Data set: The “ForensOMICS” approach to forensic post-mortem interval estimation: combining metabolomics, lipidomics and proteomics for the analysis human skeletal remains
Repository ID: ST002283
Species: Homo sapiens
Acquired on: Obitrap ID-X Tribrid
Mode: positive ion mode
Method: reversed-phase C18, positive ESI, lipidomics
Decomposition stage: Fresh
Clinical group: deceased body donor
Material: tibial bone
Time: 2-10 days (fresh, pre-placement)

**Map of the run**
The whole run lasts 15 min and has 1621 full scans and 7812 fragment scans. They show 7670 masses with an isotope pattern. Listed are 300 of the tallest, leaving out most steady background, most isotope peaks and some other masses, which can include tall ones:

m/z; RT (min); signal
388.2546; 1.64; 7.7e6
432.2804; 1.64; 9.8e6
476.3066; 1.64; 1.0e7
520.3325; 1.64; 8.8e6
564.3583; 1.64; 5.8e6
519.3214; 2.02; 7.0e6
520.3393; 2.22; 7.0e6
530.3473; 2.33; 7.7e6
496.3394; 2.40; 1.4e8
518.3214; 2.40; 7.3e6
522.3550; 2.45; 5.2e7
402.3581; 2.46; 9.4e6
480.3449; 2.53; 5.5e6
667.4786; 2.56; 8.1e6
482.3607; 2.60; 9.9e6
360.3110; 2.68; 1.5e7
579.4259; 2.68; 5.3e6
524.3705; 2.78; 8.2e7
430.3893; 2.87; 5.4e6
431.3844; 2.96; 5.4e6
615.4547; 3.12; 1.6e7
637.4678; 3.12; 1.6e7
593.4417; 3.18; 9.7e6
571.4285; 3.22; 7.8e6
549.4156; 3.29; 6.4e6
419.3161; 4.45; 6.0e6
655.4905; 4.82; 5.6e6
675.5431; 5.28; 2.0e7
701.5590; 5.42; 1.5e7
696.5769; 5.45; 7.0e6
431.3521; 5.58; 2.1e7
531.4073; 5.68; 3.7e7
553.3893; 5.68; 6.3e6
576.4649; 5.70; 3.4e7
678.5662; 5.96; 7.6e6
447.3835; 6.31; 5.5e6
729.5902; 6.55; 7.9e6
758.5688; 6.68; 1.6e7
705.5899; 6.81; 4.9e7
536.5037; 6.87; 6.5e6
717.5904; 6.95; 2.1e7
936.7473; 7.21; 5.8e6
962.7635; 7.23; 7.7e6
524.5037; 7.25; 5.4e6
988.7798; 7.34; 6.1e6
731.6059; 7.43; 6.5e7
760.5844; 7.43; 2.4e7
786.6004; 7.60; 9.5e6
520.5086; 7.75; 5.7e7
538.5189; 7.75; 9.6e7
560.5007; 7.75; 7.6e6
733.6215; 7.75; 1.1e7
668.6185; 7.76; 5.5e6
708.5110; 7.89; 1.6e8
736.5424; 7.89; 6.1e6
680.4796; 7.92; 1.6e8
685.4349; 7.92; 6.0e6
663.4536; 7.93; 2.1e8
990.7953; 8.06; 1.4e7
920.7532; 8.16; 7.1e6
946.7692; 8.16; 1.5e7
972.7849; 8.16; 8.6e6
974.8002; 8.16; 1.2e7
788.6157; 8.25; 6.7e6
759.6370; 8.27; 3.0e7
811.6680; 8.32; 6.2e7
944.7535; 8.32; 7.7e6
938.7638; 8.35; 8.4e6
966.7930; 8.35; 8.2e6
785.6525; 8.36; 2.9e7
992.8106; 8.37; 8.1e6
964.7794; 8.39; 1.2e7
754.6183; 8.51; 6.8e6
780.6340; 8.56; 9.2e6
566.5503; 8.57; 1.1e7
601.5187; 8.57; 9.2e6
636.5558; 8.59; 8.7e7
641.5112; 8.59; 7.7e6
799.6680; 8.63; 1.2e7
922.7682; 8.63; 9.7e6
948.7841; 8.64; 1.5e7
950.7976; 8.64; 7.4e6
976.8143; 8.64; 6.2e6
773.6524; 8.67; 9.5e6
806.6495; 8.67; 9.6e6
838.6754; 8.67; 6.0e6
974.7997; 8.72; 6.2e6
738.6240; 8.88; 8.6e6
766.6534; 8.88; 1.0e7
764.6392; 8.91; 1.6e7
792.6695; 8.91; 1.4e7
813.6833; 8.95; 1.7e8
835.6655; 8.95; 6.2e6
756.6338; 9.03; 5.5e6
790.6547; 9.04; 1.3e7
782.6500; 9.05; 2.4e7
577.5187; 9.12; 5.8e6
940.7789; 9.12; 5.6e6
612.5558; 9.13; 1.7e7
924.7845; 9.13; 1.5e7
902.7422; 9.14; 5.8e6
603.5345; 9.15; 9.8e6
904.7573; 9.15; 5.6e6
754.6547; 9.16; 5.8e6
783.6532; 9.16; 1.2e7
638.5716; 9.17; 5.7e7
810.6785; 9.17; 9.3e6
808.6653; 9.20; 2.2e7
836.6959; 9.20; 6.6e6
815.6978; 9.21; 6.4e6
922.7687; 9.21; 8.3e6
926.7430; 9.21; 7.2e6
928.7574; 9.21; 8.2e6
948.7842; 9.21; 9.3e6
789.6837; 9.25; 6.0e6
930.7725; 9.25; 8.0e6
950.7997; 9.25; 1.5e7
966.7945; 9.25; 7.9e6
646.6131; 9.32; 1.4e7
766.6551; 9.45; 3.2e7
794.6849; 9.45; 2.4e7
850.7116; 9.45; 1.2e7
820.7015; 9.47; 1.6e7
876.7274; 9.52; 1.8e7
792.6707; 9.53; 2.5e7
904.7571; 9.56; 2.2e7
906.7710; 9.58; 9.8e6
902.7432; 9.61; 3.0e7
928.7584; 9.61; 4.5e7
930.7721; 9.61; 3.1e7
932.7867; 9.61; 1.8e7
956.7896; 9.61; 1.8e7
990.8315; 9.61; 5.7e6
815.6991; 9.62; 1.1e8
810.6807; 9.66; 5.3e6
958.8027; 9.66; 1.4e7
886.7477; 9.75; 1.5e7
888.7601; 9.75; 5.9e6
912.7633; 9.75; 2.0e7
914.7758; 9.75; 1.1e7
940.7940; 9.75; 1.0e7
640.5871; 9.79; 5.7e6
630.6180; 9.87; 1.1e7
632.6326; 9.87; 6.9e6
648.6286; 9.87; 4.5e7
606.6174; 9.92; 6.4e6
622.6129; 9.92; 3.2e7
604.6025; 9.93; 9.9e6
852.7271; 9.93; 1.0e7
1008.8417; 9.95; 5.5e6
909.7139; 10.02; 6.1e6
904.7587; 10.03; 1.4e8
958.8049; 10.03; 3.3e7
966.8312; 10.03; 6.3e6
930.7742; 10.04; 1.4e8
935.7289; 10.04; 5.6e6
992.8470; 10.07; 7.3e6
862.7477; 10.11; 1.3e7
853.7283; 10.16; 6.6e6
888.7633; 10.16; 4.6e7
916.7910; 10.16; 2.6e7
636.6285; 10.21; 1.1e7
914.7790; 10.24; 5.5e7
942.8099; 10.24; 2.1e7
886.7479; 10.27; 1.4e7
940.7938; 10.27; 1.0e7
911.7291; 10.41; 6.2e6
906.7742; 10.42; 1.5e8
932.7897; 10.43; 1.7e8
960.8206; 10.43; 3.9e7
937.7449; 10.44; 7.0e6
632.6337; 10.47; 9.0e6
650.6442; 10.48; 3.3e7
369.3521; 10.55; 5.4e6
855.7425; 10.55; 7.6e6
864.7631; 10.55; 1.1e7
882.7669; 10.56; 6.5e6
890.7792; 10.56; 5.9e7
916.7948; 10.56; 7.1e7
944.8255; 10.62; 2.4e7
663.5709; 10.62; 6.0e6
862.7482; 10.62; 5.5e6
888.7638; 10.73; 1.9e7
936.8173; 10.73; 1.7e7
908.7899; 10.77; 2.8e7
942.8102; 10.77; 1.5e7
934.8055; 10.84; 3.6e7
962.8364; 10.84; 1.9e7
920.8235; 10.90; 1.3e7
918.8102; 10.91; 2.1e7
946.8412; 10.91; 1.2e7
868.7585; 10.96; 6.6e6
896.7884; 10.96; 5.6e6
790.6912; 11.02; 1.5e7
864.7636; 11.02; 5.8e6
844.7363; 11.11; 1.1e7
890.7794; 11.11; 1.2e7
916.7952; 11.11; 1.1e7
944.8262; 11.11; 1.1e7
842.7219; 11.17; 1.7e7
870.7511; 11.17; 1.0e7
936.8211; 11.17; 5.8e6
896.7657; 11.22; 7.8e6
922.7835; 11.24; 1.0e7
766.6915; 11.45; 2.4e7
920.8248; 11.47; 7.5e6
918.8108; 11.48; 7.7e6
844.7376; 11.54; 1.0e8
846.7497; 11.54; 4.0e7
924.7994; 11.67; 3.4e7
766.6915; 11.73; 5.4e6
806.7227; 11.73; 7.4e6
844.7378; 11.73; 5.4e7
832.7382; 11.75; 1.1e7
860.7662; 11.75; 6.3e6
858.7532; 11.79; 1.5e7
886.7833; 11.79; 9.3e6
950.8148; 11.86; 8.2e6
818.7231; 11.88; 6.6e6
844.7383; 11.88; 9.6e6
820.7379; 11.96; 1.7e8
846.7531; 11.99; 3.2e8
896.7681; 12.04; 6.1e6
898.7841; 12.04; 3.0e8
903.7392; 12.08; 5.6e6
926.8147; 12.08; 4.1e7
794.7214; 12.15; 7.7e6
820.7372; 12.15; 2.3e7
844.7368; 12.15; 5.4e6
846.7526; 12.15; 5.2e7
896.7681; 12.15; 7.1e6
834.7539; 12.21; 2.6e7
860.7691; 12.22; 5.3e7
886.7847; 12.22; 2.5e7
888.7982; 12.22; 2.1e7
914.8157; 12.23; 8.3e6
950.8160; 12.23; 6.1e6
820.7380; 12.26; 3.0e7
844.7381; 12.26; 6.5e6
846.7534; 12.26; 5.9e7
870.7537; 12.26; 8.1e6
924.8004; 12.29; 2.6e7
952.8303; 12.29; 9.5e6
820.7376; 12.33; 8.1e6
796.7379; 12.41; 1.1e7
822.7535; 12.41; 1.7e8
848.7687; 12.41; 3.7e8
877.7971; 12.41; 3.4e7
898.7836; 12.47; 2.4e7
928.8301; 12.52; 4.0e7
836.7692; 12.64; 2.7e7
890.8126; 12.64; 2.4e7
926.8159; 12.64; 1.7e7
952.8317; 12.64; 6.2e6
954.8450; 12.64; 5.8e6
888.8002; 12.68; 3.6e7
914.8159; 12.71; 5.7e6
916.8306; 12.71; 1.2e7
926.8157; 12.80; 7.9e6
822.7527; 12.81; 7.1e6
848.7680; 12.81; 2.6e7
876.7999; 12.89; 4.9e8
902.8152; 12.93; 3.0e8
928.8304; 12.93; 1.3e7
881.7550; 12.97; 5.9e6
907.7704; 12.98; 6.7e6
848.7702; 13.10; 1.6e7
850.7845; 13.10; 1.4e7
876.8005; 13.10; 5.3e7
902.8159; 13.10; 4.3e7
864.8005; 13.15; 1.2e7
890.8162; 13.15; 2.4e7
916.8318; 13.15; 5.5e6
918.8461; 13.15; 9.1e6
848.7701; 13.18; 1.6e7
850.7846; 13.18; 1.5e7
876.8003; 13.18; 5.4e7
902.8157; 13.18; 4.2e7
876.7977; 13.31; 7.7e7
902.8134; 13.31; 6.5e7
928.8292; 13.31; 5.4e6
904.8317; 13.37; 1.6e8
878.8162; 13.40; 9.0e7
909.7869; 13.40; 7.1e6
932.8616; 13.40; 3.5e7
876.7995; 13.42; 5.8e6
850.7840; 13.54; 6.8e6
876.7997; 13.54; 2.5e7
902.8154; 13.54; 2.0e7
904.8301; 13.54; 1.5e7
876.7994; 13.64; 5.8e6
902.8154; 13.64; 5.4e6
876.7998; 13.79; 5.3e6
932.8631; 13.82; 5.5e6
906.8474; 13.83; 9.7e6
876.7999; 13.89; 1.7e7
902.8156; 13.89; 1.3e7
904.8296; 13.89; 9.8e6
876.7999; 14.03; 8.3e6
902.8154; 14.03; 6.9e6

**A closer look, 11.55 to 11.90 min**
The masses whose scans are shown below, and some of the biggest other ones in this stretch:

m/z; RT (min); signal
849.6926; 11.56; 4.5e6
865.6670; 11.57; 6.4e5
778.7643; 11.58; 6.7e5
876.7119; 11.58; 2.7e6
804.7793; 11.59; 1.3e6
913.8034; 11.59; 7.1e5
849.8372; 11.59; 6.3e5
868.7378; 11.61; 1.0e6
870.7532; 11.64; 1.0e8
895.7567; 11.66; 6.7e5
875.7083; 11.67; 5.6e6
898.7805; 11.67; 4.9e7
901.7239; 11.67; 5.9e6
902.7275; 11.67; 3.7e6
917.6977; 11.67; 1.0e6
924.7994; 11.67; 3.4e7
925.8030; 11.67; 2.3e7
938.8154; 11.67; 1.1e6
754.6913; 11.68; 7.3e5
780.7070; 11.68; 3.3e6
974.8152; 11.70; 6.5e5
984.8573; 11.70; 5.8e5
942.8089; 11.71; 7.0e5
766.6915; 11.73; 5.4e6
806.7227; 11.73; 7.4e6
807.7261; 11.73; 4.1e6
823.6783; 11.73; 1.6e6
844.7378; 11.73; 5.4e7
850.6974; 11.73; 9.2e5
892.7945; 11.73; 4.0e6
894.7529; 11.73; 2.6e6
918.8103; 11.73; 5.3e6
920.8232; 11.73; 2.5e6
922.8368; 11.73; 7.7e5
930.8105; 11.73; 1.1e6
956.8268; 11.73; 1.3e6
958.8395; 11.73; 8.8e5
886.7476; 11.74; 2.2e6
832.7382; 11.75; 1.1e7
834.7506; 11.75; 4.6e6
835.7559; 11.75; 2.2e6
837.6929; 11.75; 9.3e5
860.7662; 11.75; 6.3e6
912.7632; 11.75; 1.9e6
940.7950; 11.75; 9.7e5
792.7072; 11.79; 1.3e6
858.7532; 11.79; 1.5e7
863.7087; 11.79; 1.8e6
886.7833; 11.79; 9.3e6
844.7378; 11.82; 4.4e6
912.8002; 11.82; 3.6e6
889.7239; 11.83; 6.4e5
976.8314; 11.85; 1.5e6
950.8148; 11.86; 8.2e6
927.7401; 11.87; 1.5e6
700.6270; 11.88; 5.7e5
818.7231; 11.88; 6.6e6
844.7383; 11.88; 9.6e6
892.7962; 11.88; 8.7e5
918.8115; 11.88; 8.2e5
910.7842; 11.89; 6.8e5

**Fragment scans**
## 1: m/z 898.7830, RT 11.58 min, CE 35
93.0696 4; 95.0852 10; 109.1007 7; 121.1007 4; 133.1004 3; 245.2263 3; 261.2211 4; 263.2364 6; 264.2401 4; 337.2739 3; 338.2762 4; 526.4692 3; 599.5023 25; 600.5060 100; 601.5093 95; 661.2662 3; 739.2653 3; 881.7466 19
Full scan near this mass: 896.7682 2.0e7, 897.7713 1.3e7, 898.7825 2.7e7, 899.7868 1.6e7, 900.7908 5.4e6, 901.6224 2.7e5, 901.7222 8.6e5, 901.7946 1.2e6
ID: Tentative composition C57H104NO6+.

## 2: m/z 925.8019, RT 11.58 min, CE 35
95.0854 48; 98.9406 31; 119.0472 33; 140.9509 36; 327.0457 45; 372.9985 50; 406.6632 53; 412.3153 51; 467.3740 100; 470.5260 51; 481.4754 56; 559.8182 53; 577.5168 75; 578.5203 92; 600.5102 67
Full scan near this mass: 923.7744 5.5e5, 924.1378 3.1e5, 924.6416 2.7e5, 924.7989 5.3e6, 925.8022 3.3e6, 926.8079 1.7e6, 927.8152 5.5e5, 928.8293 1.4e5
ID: Tentative composition C59H106NO6+. The selected precursor is its M+1 isotope peak.

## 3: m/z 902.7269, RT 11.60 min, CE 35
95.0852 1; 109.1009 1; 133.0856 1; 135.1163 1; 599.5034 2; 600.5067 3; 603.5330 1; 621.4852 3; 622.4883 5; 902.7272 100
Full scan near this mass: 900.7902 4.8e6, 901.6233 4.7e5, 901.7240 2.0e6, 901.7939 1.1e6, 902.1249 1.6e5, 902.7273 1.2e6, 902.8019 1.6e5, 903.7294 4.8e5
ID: The ion is C57H98NaO6+. Confidence 0.96. Likely class: Glycerolipids. The selected precursor is its M+1 isotope peak.

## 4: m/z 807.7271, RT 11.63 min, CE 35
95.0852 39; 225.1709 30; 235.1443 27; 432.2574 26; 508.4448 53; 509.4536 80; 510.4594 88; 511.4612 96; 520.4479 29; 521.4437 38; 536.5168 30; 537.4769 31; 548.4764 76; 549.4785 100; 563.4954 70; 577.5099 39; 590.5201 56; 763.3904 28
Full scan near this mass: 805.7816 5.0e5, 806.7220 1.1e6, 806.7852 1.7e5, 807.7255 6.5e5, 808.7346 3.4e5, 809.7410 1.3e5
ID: The ion is C50H96NO6+. The selected precursor is its M+1 isotope peak.

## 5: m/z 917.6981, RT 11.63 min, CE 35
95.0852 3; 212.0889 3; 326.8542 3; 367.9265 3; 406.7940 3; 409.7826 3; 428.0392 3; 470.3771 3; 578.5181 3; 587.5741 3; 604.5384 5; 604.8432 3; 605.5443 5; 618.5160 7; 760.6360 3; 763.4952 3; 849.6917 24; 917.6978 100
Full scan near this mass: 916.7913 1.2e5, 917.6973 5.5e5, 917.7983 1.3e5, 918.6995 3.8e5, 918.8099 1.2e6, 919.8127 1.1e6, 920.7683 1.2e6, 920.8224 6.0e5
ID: Tentative composition C57H98KO6+. Another ion of the same compound would help confirm this.

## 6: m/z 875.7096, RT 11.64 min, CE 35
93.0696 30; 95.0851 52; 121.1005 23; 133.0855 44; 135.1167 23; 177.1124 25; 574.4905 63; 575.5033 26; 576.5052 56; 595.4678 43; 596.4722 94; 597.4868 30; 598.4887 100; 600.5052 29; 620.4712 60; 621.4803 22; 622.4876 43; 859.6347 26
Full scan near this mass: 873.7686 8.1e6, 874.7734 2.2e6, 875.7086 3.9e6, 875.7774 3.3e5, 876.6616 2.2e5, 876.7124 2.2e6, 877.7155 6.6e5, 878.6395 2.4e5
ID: The ion is C55H96NaO6+. Confidence 0.98. Likely class: Glycerolipids. Another ion of the same compound would help confirm this.
Assigned peaks: m/z 597.4868 C39H65O4+ | m/z 595.4678 C37H64NaO4+ | m/z 575.5033 C37H67O4+ | m/z 135.1167 C10H15+ | m/z 121.1005 C9H13+ | m/z 95.0851 C7H11+ | m/z 93.0696 C7H9+

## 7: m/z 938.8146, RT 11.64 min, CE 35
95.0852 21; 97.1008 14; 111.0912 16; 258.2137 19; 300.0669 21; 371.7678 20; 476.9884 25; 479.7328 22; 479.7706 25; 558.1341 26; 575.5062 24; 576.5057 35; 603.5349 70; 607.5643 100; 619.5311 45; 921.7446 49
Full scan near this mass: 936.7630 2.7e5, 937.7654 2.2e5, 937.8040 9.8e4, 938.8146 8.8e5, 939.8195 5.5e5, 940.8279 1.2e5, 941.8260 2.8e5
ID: Tentative composition C60H108NO6+. Confidence 0.77.
Assigned peaks: m/z 619.5311 C42H69NO2+• | m/z 607.5643 C39H75O4+ | m/z 603.5349 C39H71O4+ | m/z 575.5062 C40H65NO+• | m/z 97.1008 C7H13+ | m/z 95.0852 C7H11+

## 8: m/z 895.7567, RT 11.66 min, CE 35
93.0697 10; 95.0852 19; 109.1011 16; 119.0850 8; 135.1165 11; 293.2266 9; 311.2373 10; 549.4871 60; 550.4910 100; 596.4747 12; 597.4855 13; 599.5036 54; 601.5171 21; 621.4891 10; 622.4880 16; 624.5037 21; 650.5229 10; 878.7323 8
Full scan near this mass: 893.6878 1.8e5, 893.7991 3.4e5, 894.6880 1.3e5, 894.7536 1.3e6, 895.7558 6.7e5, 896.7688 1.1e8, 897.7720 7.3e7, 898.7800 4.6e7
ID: The ion is C57H100NO6+. Confidence 0.97. Likely class: Glycerolipids. The selected precursor is its M+1 isotope peak.

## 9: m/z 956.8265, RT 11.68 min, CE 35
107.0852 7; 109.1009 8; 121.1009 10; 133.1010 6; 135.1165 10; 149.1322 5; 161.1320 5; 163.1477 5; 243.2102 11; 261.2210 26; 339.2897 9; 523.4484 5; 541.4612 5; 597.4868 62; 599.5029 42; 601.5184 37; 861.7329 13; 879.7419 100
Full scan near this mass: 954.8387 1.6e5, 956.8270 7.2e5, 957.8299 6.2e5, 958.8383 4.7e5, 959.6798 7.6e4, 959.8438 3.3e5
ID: Fragments with one fitting formula: 149.1322 C11H17+, 135.1165 C10H15+, 133.1010 C10H13+, 121.1009 C9H13+, 109.1009 C8H13+, 107.0852 C8H11+. No confident formula. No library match.

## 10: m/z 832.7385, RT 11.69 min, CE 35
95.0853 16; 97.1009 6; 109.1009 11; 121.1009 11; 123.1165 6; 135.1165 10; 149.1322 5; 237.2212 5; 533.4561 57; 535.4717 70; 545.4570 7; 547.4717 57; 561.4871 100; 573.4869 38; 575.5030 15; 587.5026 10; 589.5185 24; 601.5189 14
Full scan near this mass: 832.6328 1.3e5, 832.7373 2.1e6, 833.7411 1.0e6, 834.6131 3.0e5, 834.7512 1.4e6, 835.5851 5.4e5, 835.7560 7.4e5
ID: Level 3: TG 49:3 | C52H94O6 | [M+NH4]+. Sum composition; the individual chains are not resolved.
Assigned peaks: m/z 601.5189 C39H69O4+ | m/z 589.5185 C38H69O4+ | m/z 587.5026 C38H67O4+ | m/z 575.5030 C37H67O4+ | m/z 573.4869 C37H65O4+ | m/z 561.4871 C36H65O4+ | m/z 547.4717 C35H63O4+ | m/z 545.4570 C35H61O4+ | m/z 535.4717 C34H63O4+ | m/z 533.4561 C34H61O4+ | m/z 237.2212 C16H29O+ | m/z 149.1322 C11H17+ | m/z 135.1165 C10H15+ | m/z 123.1165 C9H15+ | m/z 121.1009 C9H13+ | m/z 109.1009 C8H13+ | m/z 97.1009 C7H13+ | m/z 95.0853 C7H11+

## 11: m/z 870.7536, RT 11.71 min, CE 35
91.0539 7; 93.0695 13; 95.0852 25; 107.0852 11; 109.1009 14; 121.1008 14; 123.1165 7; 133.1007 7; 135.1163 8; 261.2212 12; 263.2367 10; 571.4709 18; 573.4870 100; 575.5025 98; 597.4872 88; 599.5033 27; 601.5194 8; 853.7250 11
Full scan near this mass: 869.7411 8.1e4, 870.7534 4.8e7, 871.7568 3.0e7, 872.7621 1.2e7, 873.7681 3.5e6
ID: Lipid: TG 52:5 (C55H96O6, [M+NH4]+). Sum composition; the individual chains are not resolved.
Assigned peaks: m/z 853.7250 C55H97O6+ loss of NH3 | m/z 601.5194 C39H69O4+ | m/z 599.5033 C39H67O4+ | m/z 597.4872 C39H65O4+ | m/z 575.5025 C37H67O4+ | m/z 573.4870 C37H65O4+ | m/z 571.4709 C37H63O4+ | m/z 263.2367 C18H31O+ | m/z 261.2212 C18H29O+ | m/z 135.1163 C10H15+ | m/z 133.1007 C10H13+ | m/z 123.1165 C9H15+ | m/z 121.1008 C9H13+ | m/z 109.1009 C8H13+ | m/z 107.0852 C8H11+ | m/z 95.0852 C7H11+ | m/z 93.0695 C7H9+ | m/z 91.0539 C7H7+

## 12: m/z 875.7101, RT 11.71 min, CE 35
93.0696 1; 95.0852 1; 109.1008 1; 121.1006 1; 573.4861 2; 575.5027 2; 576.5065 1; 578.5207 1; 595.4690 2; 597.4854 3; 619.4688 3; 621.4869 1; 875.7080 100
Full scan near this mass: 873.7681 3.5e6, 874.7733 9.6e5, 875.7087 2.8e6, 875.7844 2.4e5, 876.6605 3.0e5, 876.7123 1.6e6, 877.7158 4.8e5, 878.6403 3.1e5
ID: Appears at about the same time as scan 11, and the two masses fit one molecule, C55H96O6, as [M+NH4]+ there and [M+Na]+ here. So this ion is probably C55H96NaO6+.
Assigned peaks: m/z 875.7080 C55H96NaO6+ (precursor) | m/z 621.4869 C41H65O4+ | m/z 619.4688 C39H64NaO4+ | m/z 575.5027 C37H67O4+ | m/z 573.4861 C37H65O4+ | m/z 121.1006 C9H13+ | m/z 109.1008 C8H13+ | m/z 95.0852 C7H11+ | m/z 93.0696 C7H9+

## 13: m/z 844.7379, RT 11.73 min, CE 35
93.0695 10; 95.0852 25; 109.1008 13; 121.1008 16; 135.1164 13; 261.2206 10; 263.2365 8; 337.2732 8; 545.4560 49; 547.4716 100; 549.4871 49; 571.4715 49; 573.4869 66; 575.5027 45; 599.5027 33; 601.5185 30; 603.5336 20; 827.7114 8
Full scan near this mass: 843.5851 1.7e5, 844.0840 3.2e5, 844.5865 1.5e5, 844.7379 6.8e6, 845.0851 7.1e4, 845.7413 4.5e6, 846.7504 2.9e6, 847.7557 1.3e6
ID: Level 3: TG 50:4 | C53H94O6 | [M+NH4]+. Only the total of carbons and double bonds is known.
Assigned peaks: m/z 827.7114 C53H95O6+ loss of NH3 | m/z 603.5336 C39H71O4+ | m/z 601.5185 C39H69O4+ | m/z 599.5027 C39H67O4+ | m/z 575.5027 C37H67O4+ | m/z 573.4869 C37H65O4+ | m/z 571.4715 C37H63O4+ | m/z 549.4871 C35H65O4+ | m/z 547.4716 C35H63O4+ | m/z 545.4560 C35H61O4+ | m/z 337.2732 C21H37O3+ | m/z 263.2365 C18H31O+ | m/z 261.2206 C18H29O+ | m/z 135.1164 C10H15+ | m/z 121.1008 C9H13+ | m/z 109.1008 C8H13+ | m/z 95.0852 C7H11+ | m/z 93.0695 C7H9+

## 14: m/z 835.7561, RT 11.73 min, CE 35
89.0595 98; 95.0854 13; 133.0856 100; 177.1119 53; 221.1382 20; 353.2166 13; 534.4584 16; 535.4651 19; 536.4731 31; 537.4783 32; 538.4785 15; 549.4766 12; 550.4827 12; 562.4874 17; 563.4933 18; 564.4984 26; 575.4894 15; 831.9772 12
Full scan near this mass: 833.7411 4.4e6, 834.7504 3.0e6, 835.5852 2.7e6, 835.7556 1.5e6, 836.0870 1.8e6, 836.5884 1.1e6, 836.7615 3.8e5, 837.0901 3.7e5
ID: Tentative composition C52H100NO6+. The selected precursor is its M+1 isotope peak. Confidence 0.76. The spectrum may be mixed.

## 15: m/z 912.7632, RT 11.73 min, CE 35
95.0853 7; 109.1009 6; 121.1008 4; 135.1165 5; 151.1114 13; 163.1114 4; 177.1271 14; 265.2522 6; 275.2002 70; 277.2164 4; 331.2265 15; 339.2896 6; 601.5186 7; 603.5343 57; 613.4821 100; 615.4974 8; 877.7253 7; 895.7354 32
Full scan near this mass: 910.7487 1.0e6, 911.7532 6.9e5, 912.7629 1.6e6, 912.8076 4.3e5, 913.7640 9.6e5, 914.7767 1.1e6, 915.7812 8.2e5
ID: Tentative composition C57H102NO7+.
Assigned peaks: m/z 895.7354 C57H99O7+ loss of NH3 | m/z 877.7253 C57H97O6+ loss of H2O + NH3 | m/z 615.4974 C39H67O5+ | m/z 613.4821 C39H65O5+ | m/z 603.5343 C39H71O4+ | m/z 601.5186 C39H69O4+ | m/z 339.2896 C21H39O3+ | m/z 331.2265 C21H31O3+ | m/z 275.2002 C18H27O2+ | m/z 265.2522 C18H33O+ | m/z 177.1271 C12H17O+ | m/z 163.1114 C11H15O+ | m/z 151.1114 C10H15O+ | m/z 135.1165 C10H15+ | m/z 121.1008 C9H13+ | m/z 109.1009 C8H13+ | m/z 95.0853 C7H11+

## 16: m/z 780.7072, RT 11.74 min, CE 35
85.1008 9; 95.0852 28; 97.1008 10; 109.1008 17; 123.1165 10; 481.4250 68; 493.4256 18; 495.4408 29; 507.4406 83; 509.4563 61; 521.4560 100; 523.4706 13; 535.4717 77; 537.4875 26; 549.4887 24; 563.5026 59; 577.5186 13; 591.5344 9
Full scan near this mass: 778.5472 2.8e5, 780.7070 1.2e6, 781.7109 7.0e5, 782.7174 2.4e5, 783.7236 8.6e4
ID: [M+NH4]+ of TG 45:1, C48H90O6 (rule-based lipid annotation). Sum composition; the individual chains are not resolved.
Assigned peaks: m/z 591.5344 C38H71O4+ | m/z 577.5186 C37H69O4+ | m/z 563.5026 C36H67O4+ | m/z 537.4875 C34H65O4+ | m/z 535.4717 C34H63O4+ | m/z 523.4706 C33H63O4+ | m/z 521.4560 C33H61O4+ | m/z 509.4563 C32H61O4+ | m/z 507.4406 C32H59O4+ | m/z 495.4408 C31H59O4+ | m/z 493.4256 C31H57O4+ | m/z 481.4250 C30H57O4+ | m/z 123.1165 C9H15+ | m/z 109.1008 C8H13+ | m/z 97.1008 C7H13+ | m/z 95.0852 C7H11+ | m/z 85.1008 C6H13+

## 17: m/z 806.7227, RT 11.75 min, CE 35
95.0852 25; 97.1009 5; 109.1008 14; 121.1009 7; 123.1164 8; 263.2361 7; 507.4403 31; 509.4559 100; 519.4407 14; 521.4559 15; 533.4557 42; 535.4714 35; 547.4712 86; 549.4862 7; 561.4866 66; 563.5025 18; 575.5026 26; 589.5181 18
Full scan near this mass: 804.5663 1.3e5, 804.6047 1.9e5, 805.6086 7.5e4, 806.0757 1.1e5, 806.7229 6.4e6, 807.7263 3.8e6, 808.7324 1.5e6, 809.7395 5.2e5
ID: triacylglycerol; TG 47:2; C50H92O6; [M+NH4]+.
Assigned peaks: m/z 589.5181 C38H69O4+ | m/z 575.5026 C37H67O4+ | m/z 563.5025 C36H67O4+ | m/z 561.4866 C36H65O4+ | m/z 549.4862 C35H65O4+ | m/z 547.4712 C35H63O4+ | m/z 535.4714 C34H63O4+ | m/z 533.4557 C34H61O4+ | m/z 521.4559 C33H61O4+ | m/z 519.4407 C33H59O4+ | m/z 509.4559 C32H61O4+ | m/z 507.4403 C32H59O4+ | m/z 263.2361 C18H31O+ | m/z 123.1164 C9H15+ | m/z 121.1009 C9H13+ | m/z 109.1008 C8H13+ | m/z 97.1009 C7H13+ | m/z 95.0852 C7H11+

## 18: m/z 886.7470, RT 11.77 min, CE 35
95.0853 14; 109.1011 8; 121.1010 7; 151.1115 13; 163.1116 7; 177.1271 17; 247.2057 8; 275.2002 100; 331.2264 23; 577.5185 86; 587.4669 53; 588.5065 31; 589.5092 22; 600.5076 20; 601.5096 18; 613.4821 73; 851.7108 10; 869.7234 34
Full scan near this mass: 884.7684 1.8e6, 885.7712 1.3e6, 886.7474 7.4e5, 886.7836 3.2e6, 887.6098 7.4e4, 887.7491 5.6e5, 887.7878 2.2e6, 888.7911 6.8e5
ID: Tentative composition C55H100NO7+. The spectrum may be mixed.
Assigned peaks: m/z 869.7234 C55H97O7+ loss of NH3 | m/z 851.7108 C55H95O6+ loss of H2O + NH3 | m/z 613.4821 C39H65O5+ | m/z 600.5076 C39H68O4+• | m/z 587.4669 C37H63O5+ | m/z 577.5185 C37H69O4+ | m/z 331.2264 C21H31O3+ | m/z 275.2002 C18H27O2+ | m/z 247.2057 C17H27O+ | m/z 177.1271 C12H17O+ | m/z 163.1116 C11H15O+ | m/z 151.1115 C10H15O+ | m/z 121.1010 C9H13+ | m/z 109.1011 C8H13+ | m/z 95.0853 C7H11+

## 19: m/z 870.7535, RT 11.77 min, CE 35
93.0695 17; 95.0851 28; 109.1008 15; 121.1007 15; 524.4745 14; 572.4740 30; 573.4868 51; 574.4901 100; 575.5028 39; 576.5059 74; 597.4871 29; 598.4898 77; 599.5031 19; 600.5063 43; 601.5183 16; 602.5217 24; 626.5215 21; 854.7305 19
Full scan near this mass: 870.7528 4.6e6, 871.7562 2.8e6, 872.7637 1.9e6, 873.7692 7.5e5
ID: Lipid: TG 52:5 (C55H96O6, [M+NH4]+).
Assigned peaks: m/z 854.7305 C55H98O6+• | m/z 601.5183 C39H69O4+ | m/z 599.5031 C39H67O4+ | m/z 597.4871 C39H65O4+ | m/z 575.5028 C37H67O4+ | m/z 573.4868 C37H65O4+ | m/z 121.1007 C9H13+ | m/z 109.1008 C8H13+ | m/z 95.0851 C7H11+ | m/z 93.0695 C7H9+

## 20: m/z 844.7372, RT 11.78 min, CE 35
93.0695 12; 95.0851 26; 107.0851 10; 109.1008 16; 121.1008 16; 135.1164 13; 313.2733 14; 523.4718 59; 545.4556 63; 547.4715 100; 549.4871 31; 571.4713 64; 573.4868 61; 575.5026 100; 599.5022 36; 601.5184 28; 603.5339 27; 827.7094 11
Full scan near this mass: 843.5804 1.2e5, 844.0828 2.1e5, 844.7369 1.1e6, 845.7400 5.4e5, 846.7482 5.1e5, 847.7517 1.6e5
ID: Lipid: TG 50:4 (C53H94O6, [M+NH4]+).
Assigned peaks: m/z 827.7094 C53H95O6+ loss of NH3 | m/z 603.5339 C39H71O4+ | m/z 601.5184 C39H69O4+ | m/z 599.5022 C39H67O4+ | m/z 575.5026 C37H67O4+ | m/z 573.4868 C37H65O4+ | m/z 571.4713 C37H63O4+ | m/z 549.4871 C35H65O4+ | m/z 547.4715 C35H63O4+ | m/z 545.4556 C35H61O4+ | m/z 523.4718 C33H63O4+ | m/z 313.2733 C19H37O3+ | m/z 135.1164 C10H15+ | m/z 121.1008 C9H13+ | m/z 109.1008 C8H13+ | m/z 107.0851 C8H11+ | m/z 95.0851 C7H11+ | m/z 93.0695 C7H9+

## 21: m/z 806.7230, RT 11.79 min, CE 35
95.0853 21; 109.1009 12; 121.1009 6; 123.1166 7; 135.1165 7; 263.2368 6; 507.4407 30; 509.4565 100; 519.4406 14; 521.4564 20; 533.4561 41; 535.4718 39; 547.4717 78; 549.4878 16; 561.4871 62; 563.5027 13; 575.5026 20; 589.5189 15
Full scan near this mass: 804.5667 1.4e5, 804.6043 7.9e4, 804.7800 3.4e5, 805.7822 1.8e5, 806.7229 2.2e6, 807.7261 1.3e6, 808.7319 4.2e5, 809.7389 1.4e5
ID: triacylglycerol; TG 47:2; C50H92O6; [M+NH4]+. Only the total of carbons and double bonds is known.
Assigned peaks: m/z 589.5189 C38H69O4+ | m/z 575.5026 C37H67O4+ | m/z 563.5027 C36H67O4+ | m/z 561.4871 C36H65O4+ | m/z 549.4878 C35H65O4+ | m/z 547.4717 C35H63O4+ | m/z 535.4718 C34H63O4+ | m/z 533.4561 C34H61O4+ | m/z 521.4564 C33H61O4+ | m/z 519.4406 C33H59O4+ | m/z 509.4565 C32H61O4+ | m/z 507.4407 C32H59O4+ | m/z 263.2368 C18H31O+ | m/z 135.1165 C10H15+ | m/z 123.1166 C9H15+ | m/z 121.1009 C9H13+ | m/z 109.1009 C8H13+ | m/z 95.0853 C7H11+

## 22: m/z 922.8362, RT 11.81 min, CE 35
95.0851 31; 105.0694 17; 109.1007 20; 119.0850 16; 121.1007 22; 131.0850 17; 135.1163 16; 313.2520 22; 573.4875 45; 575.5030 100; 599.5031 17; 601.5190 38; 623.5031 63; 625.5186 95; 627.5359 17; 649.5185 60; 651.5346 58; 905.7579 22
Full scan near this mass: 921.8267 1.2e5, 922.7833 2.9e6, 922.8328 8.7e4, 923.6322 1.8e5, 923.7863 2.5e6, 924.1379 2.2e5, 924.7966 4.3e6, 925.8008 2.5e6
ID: Tentative composition C57H110NO7+. The selected precursor is its M+2 isotope peak. The spectrum may be mixed.

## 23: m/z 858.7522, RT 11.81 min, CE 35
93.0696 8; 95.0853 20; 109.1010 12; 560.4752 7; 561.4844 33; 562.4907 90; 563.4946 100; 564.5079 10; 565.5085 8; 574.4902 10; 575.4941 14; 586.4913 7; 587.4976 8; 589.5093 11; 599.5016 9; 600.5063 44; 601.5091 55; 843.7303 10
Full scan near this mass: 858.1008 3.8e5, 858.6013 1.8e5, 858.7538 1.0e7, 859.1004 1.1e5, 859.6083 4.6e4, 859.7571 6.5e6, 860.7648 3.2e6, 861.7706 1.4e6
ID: [M+NH4]+ of TG 51:4, C54H96O6 (rule-based lipid annotation).
Assigned peaks: m/z 843.7303 C53H97NO6+• | m/z 599.5016 C39H67O4+ | m/z 561.4844 C36H65O4+ | m/z 109.1010 C8H13+ | m/z 95.0853 C7H11+ | m/z 93.0696 C7H9+

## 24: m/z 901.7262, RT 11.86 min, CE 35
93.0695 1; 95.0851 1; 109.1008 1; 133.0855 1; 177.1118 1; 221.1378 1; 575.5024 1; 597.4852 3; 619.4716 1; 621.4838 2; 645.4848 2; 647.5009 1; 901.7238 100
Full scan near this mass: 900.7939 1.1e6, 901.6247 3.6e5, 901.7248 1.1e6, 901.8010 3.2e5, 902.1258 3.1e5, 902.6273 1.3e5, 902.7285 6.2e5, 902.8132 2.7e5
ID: Likely formula C57H98O6 ([M+Na]+, ion C57H98NaO6+). Confidence 0.93. Likely class: Glycerolipids.
Assigned peaks: m/z 901.7238 C57H98NaO6+ (precursor) | m/z 645.4848 C41H66NaO4+ | m/z 619.4716 C41H63O4+ | m/z 575.5024 C37H67O4+ | m/z 109.1008 C8H13+ | m/z 95.0851 C7H11+ | m/z 93.0695 C7H9+

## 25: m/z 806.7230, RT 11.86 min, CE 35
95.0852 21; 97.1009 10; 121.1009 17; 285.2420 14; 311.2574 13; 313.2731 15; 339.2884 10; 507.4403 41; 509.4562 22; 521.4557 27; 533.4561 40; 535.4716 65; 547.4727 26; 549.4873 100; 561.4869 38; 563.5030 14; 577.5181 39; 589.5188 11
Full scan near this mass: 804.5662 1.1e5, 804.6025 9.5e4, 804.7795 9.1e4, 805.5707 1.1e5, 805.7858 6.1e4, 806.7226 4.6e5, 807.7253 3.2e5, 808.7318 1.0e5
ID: [M+NH4]+ of TG 47:2, C50H92O6 (rule-based lipid annotation). Sum composition; the individual chains are not resolved.
Assigned peaks: m/z 589.5188 C38H69O4+ | m/z 577.5181 C37H69O4+ | m/z 563.5030 C36H67O4+ | m/z 561.4869 C36H65O4+ | m/z 549.4873 C35H65O4+ | m/z 547.4727 C35H63O4+ | m/z 535.4716 C34H63O4+ | m/z 533.4561 C34H61O4+ | m/z 521.4557 C33H61O4+ | m/z 509.4562 C32H61O4+ | m/z 507.4403 C32H59O4+ | m/z 339.2884 C21H39O3+ | m/z 313.2731 C19H37O3+ | m/z 311.2574 C19H35O3+ | m/z 285.2420 C17H33O3+ | m/z 121.1009 C9H13+ | m/z 97.1009 C7H13+ | m/z 95.0852 C7H11+

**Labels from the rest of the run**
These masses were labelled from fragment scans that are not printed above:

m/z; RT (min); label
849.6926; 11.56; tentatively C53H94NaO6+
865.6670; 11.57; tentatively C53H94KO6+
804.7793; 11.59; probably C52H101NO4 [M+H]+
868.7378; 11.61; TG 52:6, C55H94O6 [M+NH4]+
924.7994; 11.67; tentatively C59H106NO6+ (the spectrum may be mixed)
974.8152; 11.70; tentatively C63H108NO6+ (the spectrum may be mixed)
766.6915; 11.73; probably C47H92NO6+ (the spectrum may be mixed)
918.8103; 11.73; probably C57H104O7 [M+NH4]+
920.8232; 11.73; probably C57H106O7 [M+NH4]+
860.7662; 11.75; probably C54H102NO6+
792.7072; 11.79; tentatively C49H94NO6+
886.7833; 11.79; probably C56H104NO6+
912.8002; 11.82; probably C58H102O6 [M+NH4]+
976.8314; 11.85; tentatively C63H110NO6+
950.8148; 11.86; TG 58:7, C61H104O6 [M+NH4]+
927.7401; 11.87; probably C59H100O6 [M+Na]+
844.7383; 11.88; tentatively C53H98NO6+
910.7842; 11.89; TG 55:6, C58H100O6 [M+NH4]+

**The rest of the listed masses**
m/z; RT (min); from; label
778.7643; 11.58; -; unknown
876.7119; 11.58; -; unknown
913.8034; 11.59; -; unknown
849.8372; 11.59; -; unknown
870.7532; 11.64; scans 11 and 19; TG 52:5, C55H96O6 [M+NH4]+
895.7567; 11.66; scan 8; perhaps an isotope peak of C57H100NO6+
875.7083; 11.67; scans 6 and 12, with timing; probably [M+Na]+ of the molecule that gives 870.7532 (TG 52:5)
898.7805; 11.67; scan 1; tentatively C57H104NO6+
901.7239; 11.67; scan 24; probably C57H98O6 [M+Na]+
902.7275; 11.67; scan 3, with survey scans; probably an isotope peak of 901.7239
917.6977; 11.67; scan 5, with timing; probably [M+K]+ of the molecule that gives 901.7239 (C57H98O6)
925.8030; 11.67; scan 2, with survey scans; probably an isotope peak of 924.7994
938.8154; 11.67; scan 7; tentatively C60H108NO6+
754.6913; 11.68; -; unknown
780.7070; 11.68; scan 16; TG 45:1, C48H90O6 [M+NH4]+
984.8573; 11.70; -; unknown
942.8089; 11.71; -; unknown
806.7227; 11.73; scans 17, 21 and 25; TG 47:2, C50H92O6 [M+NH4]+
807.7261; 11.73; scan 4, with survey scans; probably an isotope peak of 806.7227
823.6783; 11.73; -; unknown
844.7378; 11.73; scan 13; TG 50:4, C53H94O6 [M+NH4]+
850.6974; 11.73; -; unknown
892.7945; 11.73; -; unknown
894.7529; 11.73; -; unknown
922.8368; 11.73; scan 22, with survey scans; probably an isotope peak of 920.8232
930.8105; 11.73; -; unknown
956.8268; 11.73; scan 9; unknown
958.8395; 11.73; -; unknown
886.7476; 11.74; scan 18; tentatively C55H100NO7+ (the spectrum may be mixed)
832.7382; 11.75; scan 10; TG 49:3, C52H94O6 [M+NH4]+
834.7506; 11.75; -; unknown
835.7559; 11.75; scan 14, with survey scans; probably an isotope peak of 834.7506
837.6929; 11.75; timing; probably [M+Na]+ of the molecule that gives 832.7382 (TG 49:3)
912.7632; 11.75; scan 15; tentatively C57H102NO7+
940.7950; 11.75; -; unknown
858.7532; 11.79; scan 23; TG 51:4, C54H96O6 [M+NH4]+
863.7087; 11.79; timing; probably [M+Na]+ of the molecule that gives 858.7532 (TG 51:4)
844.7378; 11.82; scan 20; TG 50:4, C53H94O6 [M+NH4]+
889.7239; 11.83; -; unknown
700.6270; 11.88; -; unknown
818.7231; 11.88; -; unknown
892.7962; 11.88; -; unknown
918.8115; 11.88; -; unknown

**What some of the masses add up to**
- At 11.64 min, 2 masses probably come from one molecule, TG 52:5 (C55H96O6): 870.7532 [M+NH4]+ and 875.7083 [M+Na]+.
- At 11.67 min, 2 masses probably come from one molecule, C57H98O6: 901.7239 [M+Na]+ and 917.6977 [M+K]+.
- At 11.75 min, 2 masses probably come from one molecule, TG 49:3 (C52H94O6): 832.7382 [M+NH4]+ and 837.6929 [M+Na]+.
- At 11.79 min, 2 masses probably come from one molecule, TG 51:4 (C54H96O6): 858.7532 [M+NH4]+ and 863.7087 [M+Na]+.